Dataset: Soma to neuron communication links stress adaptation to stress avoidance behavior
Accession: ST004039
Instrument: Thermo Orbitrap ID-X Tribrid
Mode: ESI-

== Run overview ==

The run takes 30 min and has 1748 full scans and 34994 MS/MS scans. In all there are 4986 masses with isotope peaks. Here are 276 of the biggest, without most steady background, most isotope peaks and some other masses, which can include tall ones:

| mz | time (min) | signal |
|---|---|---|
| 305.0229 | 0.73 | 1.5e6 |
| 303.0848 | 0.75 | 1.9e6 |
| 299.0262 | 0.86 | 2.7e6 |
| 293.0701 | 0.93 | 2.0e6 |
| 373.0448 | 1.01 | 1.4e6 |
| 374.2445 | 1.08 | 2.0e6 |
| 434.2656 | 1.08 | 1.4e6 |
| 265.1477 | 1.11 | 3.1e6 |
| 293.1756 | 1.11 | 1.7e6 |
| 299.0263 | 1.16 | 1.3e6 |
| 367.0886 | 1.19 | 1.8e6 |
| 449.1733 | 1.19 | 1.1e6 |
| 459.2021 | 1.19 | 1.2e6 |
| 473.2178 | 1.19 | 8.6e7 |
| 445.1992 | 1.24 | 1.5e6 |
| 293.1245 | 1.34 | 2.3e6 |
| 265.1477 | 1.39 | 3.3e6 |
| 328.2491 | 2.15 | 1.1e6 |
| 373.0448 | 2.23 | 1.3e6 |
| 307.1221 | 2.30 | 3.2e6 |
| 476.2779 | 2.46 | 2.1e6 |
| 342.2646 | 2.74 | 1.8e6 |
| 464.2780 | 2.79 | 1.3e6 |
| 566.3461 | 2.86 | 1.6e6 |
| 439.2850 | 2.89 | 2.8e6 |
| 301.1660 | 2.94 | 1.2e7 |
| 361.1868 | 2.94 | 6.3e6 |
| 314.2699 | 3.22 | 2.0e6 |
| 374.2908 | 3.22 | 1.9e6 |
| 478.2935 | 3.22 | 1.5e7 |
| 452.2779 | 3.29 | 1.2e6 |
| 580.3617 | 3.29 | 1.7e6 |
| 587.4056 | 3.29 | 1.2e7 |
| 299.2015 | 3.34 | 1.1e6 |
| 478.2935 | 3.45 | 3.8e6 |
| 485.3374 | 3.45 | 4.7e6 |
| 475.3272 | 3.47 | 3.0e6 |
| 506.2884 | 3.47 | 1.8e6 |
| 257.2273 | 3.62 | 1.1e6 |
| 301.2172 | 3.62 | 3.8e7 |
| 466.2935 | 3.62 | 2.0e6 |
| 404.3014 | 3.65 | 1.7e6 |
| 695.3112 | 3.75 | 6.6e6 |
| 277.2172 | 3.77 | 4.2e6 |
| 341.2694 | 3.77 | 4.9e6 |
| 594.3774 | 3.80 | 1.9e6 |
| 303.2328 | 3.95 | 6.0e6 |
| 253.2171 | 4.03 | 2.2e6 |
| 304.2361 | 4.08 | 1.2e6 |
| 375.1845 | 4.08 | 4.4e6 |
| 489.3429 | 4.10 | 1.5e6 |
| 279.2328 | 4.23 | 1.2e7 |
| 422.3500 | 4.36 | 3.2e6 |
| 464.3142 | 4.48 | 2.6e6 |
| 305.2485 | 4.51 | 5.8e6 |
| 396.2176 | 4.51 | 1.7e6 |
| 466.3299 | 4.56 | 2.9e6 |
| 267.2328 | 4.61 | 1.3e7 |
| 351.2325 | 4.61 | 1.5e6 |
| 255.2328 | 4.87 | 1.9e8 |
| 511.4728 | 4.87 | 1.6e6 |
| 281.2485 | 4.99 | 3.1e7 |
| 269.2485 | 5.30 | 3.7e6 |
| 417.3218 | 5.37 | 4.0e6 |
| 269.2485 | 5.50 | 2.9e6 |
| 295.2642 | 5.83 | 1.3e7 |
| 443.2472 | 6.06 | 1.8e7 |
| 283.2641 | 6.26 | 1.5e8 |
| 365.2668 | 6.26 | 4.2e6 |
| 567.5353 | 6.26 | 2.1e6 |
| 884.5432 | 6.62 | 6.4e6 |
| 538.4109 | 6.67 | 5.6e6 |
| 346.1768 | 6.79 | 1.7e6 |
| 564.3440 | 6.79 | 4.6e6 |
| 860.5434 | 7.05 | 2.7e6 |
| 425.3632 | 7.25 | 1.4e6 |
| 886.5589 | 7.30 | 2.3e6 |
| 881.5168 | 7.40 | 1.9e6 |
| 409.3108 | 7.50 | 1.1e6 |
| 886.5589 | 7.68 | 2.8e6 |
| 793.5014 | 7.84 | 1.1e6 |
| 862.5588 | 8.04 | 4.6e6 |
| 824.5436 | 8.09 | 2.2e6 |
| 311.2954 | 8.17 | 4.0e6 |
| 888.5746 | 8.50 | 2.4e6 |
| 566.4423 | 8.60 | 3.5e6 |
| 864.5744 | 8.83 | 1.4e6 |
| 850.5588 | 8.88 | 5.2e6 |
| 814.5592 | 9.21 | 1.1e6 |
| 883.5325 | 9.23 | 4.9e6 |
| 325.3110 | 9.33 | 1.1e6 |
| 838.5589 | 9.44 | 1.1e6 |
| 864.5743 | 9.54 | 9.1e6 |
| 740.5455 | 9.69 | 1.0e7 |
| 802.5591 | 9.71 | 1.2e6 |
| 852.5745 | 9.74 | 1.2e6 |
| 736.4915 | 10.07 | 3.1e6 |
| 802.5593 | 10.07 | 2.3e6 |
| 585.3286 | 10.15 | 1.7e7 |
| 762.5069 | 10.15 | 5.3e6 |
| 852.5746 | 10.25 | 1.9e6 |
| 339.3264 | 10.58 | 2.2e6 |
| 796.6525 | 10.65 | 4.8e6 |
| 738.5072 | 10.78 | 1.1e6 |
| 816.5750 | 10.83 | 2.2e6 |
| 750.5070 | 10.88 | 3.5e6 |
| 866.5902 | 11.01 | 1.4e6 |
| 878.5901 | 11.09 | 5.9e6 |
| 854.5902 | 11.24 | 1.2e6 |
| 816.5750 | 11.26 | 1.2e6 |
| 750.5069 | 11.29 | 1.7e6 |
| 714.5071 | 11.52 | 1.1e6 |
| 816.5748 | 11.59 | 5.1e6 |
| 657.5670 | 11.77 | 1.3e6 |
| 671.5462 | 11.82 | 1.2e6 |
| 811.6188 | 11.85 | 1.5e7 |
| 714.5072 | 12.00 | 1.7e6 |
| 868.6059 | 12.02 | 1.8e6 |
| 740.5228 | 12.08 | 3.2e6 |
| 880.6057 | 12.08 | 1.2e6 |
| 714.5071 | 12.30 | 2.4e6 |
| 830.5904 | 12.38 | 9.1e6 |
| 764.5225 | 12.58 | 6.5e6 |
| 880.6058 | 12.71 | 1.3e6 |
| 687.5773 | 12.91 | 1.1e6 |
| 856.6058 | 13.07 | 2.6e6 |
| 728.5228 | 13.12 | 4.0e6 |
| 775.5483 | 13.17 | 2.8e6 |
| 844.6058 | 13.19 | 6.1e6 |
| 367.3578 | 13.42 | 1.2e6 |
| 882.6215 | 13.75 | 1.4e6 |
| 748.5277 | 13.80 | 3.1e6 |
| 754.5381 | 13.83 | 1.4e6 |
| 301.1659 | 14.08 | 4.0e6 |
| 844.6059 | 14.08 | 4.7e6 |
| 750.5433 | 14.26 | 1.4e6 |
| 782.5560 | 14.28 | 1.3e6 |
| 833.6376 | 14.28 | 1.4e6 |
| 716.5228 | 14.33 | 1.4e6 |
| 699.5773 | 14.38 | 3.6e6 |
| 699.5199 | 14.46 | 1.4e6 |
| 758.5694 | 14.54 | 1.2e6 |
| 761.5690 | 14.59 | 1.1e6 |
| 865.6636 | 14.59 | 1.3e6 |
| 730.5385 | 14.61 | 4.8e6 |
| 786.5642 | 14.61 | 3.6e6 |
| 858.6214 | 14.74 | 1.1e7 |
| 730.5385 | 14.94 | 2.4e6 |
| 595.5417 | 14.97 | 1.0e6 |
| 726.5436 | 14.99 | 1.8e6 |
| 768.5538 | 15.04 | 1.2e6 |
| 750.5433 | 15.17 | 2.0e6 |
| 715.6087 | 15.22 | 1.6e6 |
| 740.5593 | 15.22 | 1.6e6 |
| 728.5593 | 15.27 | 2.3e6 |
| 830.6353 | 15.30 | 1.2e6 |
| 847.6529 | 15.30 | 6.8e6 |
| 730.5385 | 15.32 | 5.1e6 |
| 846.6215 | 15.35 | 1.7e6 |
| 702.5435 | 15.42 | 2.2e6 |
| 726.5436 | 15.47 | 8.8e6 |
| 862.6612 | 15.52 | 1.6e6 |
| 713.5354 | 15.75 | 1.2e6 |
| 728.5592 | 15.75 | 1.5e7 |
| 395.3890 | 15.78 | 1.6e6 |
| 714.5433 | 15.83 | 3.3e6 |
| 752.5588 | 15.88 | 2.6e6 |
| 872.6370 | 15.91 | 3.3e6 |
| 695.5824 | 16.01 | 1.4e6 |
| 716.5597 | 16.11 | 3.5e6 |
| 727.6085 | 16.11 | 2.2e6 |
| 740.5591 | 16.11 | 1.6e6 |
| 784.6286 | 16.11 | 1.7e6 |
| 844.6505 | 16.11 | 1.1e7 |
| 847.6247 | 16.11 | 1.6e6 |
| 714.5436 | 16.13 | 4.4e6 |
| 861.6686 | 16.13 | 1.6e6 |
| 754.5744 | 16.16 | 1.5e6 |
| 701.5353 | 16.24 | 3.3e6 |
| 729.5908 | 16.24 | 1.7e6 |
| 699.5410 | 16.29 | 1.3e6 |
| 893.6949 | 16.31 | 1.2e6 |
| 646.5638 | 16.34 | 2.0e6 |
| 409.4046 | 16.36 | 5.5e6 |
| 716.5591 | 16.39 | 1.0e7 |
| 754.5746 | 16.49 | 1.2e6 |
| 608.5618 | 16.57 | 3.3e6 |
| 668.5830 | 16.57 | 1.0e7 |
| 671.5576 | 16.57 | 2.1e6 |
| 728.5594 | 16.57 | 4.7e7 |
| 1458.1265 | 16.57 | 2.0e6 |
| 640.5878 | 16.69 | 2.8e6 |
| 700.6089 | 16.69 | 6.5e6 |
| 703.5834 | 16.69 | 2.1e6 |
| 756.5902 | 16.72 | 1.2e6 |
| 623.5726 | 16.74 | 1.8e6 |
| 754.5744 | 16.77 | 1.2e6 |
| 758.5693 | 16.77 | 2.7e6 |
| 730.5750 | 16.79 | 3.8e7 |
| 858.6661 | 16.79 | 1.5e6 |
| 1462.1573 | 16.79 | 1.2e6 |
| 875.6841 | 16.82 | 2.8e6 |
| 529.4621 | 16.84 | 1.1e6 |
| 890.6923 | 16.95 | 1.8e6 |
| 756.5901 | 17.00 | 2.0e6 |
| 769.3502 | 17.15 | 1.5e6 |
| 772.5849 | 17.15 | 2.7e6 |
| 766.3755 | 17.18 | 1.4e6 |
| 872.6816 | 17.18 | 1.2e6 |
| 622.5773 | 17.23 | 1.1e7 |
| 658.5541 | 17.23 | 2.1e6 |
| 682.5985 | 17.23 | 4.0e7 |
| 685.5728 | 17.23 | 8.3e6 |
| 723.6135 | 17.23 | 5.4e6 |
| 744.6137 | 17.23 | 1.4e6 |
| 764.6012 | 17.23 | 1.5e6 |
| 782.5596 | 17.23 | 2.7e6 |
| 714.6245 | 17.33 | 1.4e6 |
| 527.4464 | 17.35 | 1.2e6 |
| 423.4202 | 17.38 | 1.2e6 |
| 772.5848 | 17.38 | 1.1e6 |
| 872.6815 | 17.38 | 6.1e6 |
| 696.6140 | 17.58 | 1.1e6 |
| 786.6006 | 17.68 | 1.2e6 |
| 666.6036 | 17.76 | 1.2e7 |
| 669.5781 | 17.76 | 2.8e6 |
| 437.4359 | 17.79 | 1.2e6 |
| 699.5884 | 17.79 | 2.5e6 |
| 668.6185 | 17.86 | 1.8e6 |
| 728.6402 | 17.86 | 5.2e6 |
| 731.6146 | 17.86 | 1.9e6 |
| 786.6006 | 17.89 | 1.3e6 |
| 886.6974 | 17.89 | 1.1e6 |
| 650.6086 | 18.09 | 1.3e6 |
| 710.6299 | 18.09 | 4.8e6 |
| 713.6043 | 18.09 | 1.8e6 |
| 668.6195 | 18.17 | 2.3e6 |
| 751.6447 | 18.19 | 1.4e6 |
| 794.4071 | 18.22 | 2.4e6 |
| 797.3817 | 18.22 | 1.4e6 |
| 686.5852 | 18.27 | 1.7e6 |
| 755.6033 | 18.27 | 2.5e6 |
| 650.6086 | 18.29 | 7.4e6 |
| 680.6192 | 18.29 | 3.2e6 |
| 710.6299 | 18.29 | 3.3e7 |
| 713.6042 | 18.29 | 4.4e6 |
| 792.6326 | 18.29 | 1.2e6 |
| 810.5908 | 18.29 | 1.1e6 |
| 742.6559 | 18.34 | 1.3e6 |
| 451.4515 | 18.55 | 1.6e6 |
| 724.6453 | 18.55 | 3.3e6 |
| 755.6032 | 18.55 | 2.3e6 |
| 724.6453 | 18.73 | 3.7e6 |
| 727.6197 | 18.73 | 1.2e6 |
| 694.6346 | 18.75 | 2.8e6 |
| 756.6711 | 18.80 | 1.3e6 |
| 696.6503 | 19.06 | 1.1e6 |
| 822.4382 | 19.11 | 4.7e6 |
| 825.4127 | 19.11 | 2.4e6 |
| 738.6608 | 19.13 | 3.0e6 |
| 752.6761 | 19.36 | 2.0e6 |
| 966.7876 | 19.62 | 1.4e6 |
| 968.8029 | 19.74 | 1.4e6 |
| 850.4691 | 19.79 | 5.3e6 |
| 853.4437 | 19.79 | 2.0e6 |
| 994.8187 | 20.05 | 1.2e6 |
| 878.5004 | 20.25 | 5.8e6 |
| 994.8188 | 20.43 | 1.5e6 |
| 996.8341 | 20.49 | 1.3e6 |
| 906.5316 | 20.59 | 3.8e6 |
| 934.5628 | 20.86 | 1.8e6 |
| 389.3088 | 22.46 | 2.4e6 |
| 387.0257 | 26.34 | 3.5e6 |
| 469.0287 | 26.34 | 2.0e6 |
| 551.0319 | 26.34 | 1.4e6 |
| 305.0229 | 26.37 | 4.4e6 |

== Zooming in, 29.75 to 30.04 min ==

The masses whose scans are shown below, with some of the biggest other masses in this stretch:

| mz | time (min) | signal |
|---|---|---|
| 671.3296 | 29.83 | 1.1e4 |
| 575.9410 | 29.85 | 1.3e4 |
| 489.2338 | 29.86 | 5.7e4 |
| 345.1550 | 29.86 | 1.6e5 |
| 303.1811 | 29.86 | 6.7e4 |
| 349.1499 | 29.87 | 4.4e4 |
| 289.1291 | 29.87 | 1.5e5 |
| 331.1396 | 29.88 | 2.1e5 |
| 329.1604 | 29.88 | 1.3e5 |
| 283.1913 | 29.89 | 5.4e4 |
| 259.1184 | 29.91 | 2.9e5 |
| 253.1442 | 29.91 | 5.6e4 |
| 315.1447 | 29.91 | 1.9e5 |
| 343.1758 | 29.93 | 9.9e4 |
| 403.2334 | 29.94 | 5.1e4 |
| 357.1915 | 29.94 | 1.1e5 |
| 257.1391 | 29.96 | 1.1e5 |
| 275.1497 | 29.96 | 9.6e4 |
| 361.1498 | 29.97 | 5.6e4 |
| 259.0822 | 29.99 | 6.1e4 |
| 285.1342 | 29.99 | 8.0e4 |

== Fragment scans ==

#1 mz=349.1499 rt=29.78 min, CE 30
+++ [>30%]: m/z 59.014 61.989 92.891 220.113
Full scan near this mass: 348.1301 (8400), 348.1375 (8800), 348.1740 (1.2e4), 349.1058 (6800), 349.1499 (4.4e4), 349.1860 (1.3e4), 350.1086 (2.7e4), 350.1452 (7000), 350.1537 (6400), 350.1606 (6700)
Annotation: Tentative composition C15H25O9-. Some main peaks are unassigned, so the spectrum may be mixed.

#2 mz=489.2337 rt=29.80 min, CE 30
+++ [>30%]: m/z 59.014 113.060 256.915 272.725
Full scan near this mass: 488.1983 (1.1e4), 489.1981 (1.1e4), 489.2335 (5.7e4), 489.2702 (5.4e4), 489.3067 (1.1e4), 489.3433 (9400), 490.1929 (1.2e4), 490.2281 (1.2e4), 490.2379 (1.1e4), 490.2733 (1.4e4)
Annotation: Composition C23H37O11-; not identified further. This ion alone may not settle the call. Estimated probability 0.91.
Peak formulas, by exact mass:
59.014 C2H3O2-
113.060 C6H9O2-

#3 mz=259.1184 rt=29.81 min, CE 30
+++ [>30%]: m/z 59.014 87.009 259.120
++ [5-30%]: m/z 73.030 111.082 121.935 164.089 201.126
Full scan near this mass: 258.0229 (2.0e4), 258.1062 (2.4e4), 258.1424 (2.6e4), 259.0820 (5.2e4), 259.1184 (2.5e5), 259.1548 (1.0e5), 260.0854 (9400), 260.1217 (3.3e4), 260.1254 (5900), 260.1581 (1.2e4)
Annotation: Composition C12H19O6-; not identified further. Estimated probability 0.99.
Peak formulas, by exact mass:
59.014 C2H3O2-
73.030 C3H5O2-
87.009 C3H3O3-
111.082 C7H11O-
259.120 C12H19O6- precursor

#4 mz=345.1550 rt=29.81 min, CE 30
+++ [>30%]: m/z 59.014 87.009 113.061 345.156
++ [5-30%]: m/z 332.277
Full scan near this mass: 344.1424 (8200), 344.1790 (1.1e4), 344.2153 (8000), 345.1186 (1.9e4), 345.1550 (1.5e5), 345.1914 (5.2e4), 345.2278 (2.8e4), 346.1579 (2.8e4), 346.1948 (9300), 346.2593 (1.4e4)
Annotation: Composition C16H25O8-; not identified further. Estimated probability 0.97.
Peak formulas, by exact mass:
59.014 C2H3O2-
87.009 C3H3O3-
113.061 C6H9O2-
345.156 C16H25O8- precursor

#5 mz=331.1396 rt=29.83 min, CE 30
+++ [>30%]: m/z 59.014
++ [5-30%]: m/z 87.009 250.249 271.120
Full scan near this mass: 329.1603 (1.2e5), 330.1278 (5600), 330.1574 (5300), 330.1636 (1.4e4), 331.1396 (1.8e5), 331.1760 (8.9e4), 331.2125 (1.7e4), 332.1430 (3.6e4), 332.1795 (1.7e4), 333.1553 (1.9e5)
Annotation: Composition C15H23O8-; not identified further. Estimated probability 0.99.
Peak formulas, by exact mass:
59.014 C2H3O2-
87.009 C3H3O3-

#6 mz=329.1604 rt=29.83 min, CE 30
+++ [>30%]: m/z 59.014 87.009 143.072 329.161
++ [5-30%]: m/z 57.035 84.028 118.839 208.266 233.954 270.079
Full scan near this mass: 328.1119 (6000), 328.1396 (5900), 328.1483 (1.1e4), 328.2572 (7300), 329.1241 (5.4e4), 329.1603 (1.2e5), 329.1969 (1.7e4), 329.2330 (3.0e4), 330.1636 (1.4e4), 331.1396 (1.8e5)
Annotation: Composition C16H25O7-; not identified further. Estimated probability 0.93.
Peak formulas, by exact mass:
57.035 C3H5O-
59.014 C2H3O2-
87.009 C3H3O3-
143.072 C7H11O3-
329.161 C16H25O7- precursor

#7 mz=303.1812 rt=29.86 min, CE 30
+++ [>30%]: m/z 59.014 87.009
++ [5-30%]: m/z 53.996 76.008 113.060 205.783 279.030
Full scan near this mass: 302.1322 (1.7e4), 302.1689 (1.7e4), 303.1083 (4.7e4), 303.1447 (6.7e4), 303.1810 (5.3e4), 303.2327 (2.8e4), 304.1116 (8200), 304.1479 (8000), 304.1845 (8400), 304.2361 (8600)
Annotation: Composition C15H27O6-; not identified further. Estimated probability 0.98.
Peak formulas, by exact mass:
59.014 C2H3O2-
87.009 C3H3O3-
113.060 C6H9O2-

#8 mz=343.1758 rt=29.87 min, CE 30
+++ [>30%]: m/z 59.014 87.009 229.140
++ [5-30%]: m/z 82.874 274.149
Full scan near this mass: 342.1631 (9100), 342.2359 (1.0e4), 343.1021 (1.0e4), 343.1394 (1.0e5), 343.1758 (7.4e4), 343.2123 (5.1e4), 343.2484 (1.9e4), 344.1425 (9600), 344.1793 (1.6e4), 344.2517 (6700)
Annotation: Composition C17H27O7-; not identified further. Estimated probability 0.90.
Peak formulas, by exact mass:
59.014 C2H3O2-
87.009 C3H3O3-

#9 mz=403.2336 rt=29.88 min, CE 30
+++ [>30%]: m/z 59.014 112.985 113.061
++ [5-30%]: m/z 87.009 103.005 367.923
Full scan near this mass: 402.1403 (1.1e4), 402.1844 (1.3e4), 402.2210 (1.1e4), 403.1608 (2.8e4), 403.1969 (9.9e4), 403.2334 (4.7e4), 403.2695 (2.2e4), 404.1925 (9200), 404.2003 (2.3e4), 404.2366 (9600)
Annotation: Composition C20H35O8-; not identified further. Estimated probability 0.97.
Peak formulas, by exact mass:
59.014 C2H3O2-
87.009 C3H3O3-
113.061 C6H9O2-

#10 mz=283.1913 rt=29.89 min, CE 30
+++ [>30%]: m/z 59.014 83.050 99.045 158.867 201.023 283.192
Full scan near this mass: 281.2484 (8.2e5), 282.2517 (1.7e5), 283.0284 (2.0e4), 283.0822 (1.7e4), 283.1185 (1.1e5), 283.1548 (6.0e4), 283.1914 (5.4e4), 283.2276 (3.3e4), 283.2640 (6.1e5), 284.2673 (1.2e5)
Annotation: Composition C16H27O4-; not identified further. Estimated probability 0.91.
Peak formulas, by exact mass:
59.014 C2H3O2-
83.050 C5H7O-
99.045 C5H7O2-
283.192 C16H27O4- precursor

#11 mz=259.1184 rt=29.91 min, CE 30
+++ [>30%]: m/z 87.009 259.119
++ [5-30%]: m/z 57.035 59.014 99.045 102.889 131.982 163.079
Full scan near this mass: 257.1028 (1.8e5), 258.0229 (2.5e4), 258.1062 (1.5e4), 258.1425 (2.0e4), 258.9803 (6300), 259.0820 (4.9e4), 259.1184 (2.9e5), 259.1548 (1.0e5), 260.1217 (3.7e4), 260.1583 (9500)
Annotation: Composition C12H19O6-; not identified further. Estimated probability 0.99.
Peak formulas, by exact mass:
57.035 C3H5O-
59.014 C2H3O2-
87.009 C3H3O3-
99.045 C5H7O2-
259.119 C12H19O6- precursor

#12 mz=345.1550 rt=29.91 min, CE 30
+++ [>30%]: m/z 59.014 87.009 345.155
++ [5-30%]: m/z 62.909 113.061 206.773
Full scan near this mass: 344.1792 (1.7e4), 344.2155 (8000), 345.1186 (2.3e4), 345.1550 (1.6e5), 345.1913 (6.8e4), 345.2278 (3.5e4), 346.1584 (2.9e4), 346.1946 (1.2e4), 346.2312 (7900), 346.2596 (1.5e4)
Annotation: Composition C16H25O8-; not identified further. Estimated probability 0.96.
Peak formulas, by exact mass:
59.014 C2H3O2-
87.009 C3H3O3-
113.061 C6H9O2-
345.155 C16H25O8- precursor

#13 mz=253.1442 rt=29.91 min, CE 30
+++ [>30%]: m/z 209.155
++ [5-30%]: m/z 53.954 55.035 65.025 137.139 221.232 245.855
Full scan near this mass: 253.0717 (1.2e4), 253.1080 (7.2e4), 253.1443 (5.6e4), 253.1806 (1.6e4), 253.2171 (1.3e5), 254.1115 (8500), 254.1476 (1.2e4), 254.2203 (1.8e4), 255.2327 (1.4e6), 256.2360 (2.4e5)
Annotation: C14H21O4-; most likely C14H22O4 as [M-H]-. No structure assigned. Estimated probability 0.91.
Ranked candidates for C14H22O4 [M-H]-:
C=C1C(=O)OC(CCCCCCCC)C1C(=O)O (0.26)
4-methyl-2-octyl-5-oxo-2H-furan-3-carboxylic acid, CCCCCCCCC1OC(=O)C(C)=C1C(=O)O (0.04)
not listed (0.70)
Peak formulas, by exact mass:
65.025 CH5O3-
209.155 C13H21O2-

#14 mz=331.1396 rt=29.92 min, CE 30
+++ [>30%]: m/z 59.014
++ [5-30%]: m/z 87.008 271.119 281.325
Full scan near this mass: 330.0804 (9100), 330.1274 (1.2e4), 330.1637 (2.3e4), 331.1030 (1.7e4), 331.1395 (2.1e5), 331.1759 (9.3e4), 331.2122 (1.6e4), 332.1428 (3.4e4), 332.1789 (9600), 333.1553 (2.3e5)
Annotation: Composition C15H23O8-; not identified further. Estimated probability 0.99.
Peak formulas, by exact mass:
59.014 C2H3O2-
87.008 C3H3O3-
271.119 C13H19O6-

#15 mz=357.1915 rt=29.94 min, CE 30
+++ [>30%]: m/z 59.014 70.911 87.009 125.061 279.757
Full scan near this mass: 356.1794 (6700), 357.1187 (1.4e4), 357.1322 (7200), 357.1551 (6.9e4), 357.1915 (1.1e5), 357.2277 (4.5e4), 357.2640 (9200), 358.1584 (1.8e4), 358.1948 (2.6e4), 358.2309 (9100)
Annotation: Composition C18H29O7-; not identified further. Estimated probability 0.90.
Peak formulas, by exact mass:
59.014 C2H3O2-
87.009 C3H3O3-
125.061 C7H9O2-

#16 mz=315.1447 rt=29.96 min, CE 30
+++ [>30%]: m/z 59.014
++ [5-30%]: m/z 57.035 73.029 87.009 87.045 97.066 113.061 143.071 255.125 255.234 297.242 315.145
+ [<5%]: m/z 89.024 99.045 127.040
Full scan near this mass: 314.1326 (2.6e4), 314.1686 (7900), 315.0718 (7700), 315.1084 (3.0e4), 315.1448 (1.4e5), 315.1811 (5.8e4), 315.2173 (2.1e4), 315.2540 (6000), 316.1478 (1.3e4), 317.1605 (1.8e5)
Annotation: Tentative composition C15H23O7-. Estimated probability 0.69.
Peak formulas, by exact mass:
57.035 C3H5O-
59.014 C2H3O2-
73.029 C3H5O2-
87.009 C3H3O3-
87.045 C4H7O2-
89.024 C3H5O3-
97.066 C6H9O-
99.045 C5H7O2-
113.061 C6H9O2-
127.040 C6H7O3-
143.071 C7H11O3-
315.145 C15H23O7- precursor

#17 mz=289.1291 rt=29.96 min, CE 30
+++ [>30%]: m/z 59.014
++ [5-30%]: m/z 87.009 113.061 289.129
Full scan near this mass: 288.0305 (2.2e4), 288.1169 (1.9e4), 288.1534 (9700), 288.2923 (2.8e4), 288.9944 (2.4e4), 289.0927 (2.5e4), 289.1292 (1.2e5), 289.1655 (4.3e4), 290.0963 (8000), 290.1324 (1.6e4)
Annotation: Composition C13H21O7-; not identified further. Estimated probability 0.98.
Peak formulas, by exact mass:
59.014 C2H3O2-
87.009 C3H3O3-
113.061 C6H9O2-
289.129 C13H21O7- precursor

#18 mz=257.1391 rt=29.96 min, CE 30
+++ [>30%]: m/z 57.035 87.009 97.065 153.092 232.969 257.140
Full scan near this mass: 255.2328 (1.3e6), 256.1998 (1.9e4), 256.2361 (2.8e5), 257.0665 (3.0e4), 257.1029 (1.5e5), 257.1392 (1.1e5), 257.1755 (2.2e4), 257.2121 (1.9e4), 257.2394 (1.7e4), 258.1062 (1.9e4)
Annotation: Composition C13H21O5-; not identified further. Estimated probability 0.94.
Peak formulas, by exact mass:
57.035 C3H5O-
87.009 C3H3O3-
97.065 C6H9O-
153.092 C9H13O2-
257.140 C13H21O5- precursor

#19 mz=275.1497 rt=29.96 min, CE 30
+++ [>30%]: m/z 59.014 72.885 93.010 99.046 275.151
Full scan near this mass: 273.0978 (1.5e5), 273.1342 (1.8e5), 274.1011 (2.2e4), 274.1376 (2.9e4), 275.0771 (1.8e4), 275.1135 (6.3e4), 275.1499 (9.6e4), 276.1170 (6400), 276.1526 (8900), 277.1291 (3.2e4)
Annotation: Composition C13H23O6-; not identified further. Estimated probability 0.96.
Peak formulas, by exact mass:
59.014 C2H3O2-
99.046 C5H7O2-
275.151 C13H23O6- precursor

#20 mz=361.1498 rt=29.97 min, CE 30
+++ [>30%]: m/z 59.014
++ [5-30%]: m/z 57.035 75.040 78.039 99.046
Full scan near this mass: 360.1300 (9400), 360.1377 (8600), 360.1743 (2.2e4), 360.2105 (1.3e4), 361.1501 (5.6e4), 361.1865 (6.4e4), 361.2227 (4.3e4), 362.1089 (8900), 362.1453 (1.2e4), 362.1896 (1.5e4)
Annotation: Composition C16H25O9-; not identified further. Estimated probability 0.98.
Peak formulas, by exact mass:
57.035 C3H5O-
59.014 C2H3O2-
99.046 C5H7O2-

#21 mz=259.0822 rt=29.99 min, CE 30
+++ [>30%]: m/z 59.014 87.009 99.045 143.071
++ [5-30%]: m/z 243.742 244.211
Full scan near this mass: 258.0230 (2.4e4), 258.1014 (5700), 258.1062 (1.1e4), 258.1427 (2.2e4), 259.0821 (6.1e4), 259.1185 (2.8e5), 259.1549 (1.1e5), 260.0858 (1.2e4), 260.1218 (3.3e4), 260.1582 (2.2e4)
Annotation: Composition C11H15O7-; not identified further. Estimated probability 0.99.
Peak formulas, by exact mass:
59.014 C2H3O2-
87.009 C3H3O3-
99.045 C5H7O2-
143.071 C7H11O3-

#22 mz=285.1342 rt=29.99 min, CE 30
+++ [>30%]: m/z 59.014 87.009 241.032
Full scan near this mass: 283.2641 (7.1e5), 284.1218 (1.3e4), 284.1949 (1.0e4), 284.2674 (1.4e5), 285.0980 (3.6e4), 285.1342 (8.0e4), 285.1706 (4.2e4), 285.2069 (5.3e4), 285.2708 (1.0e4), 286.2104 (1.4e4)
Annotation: Composition C14H21O6-; not identified further. Estimated probability 0.90.
Peak formulas, by exact mass:
59.014 C2H3O2-
87.009 C3H3O3-

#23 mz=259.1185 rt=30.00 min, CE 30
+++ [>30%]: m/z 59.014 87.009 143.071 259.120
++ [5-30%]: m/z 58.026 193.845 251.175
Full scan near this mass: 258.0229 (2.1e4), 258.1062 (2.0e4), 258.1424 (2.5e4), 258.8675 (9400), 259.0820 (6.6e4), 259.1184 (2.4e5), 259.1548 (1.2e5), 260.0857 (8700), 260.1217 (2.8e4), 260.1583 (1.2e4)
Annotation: Composition C12H19O6-; not identified further. Estimated probability 0.99.
Peak formulas, by exact mass:
59.014 C2H3O2-
87.009 C3H3O3-
143.071 C7H11O3-
259.120 C12H19O6- precursor

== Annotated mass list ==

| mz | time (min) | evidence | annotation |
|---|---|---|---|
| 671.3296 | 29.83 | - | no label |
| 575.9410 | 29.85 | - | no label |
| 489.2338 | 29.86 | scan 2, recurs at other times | probably C23H37O11- (perhaps background, or a peak's tail) |
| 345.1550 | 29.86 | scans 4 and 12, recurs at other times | C16H25O8- (perhaps background, or a peak's tail) |
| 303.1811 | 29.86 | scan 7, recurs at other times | C15H27O6- (perhaps background, or a peak's tail) |
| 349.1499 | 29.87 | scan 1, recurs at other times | tentatively C15H25O9- (the spectrum may be mixed) (perhaps background, or a peak's tail) |
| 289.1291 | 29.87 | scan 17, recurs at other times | C13H21O7- (perhaps background, or a peak's tail) |
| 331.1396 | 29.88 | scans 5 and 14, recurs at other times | C15H23O8- (perhaps background, or a peak's tail) |
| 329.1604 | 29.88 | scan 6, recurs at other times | C16H25O7- (perhaps background, or a peak's tail) |
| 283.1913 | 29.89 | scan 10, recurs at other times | C16H27O4- (perhaps background, or a peak's tail) |
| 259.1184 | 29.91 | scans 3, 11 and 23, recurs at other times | C12H19O6- (perhaps background, or a peak's tail) |
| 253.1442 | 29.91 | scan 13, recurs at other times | probably C14H22O4 [M-H]- (perhaps background, or a peak's tail) |
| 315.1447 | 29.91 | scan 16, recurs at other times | tentatively C15H23O7- (perhaps background, or a peak's tail) |
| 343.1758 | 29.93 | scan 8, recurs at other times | C17H27O7- (perhaps background, or a peak's tail) |
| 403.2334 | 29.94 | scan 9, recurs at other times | C20H35O8- (perhaps background, or a peak's tail) |
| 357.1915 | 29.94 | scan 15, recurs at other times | C18H29O7- (perhaps background, or a peak's tail) |
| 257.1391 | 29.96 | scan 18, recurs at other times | C13H21O5- (perhaps background, or a peak's tail) |
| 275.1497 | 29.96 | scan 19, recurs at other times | C13H23O6- (perhaps background, or a peak's tail) |
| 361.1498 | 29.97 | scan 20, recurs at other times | C16H25O9- (perhaps background, or a peak's tail) |
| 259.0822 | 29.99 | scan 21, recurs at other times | C11H15O7- (perhaps background, or a peak's tail) |
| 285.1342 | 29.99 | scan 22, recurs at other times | C14H21O6- (perhaps background, or a peak's tail) |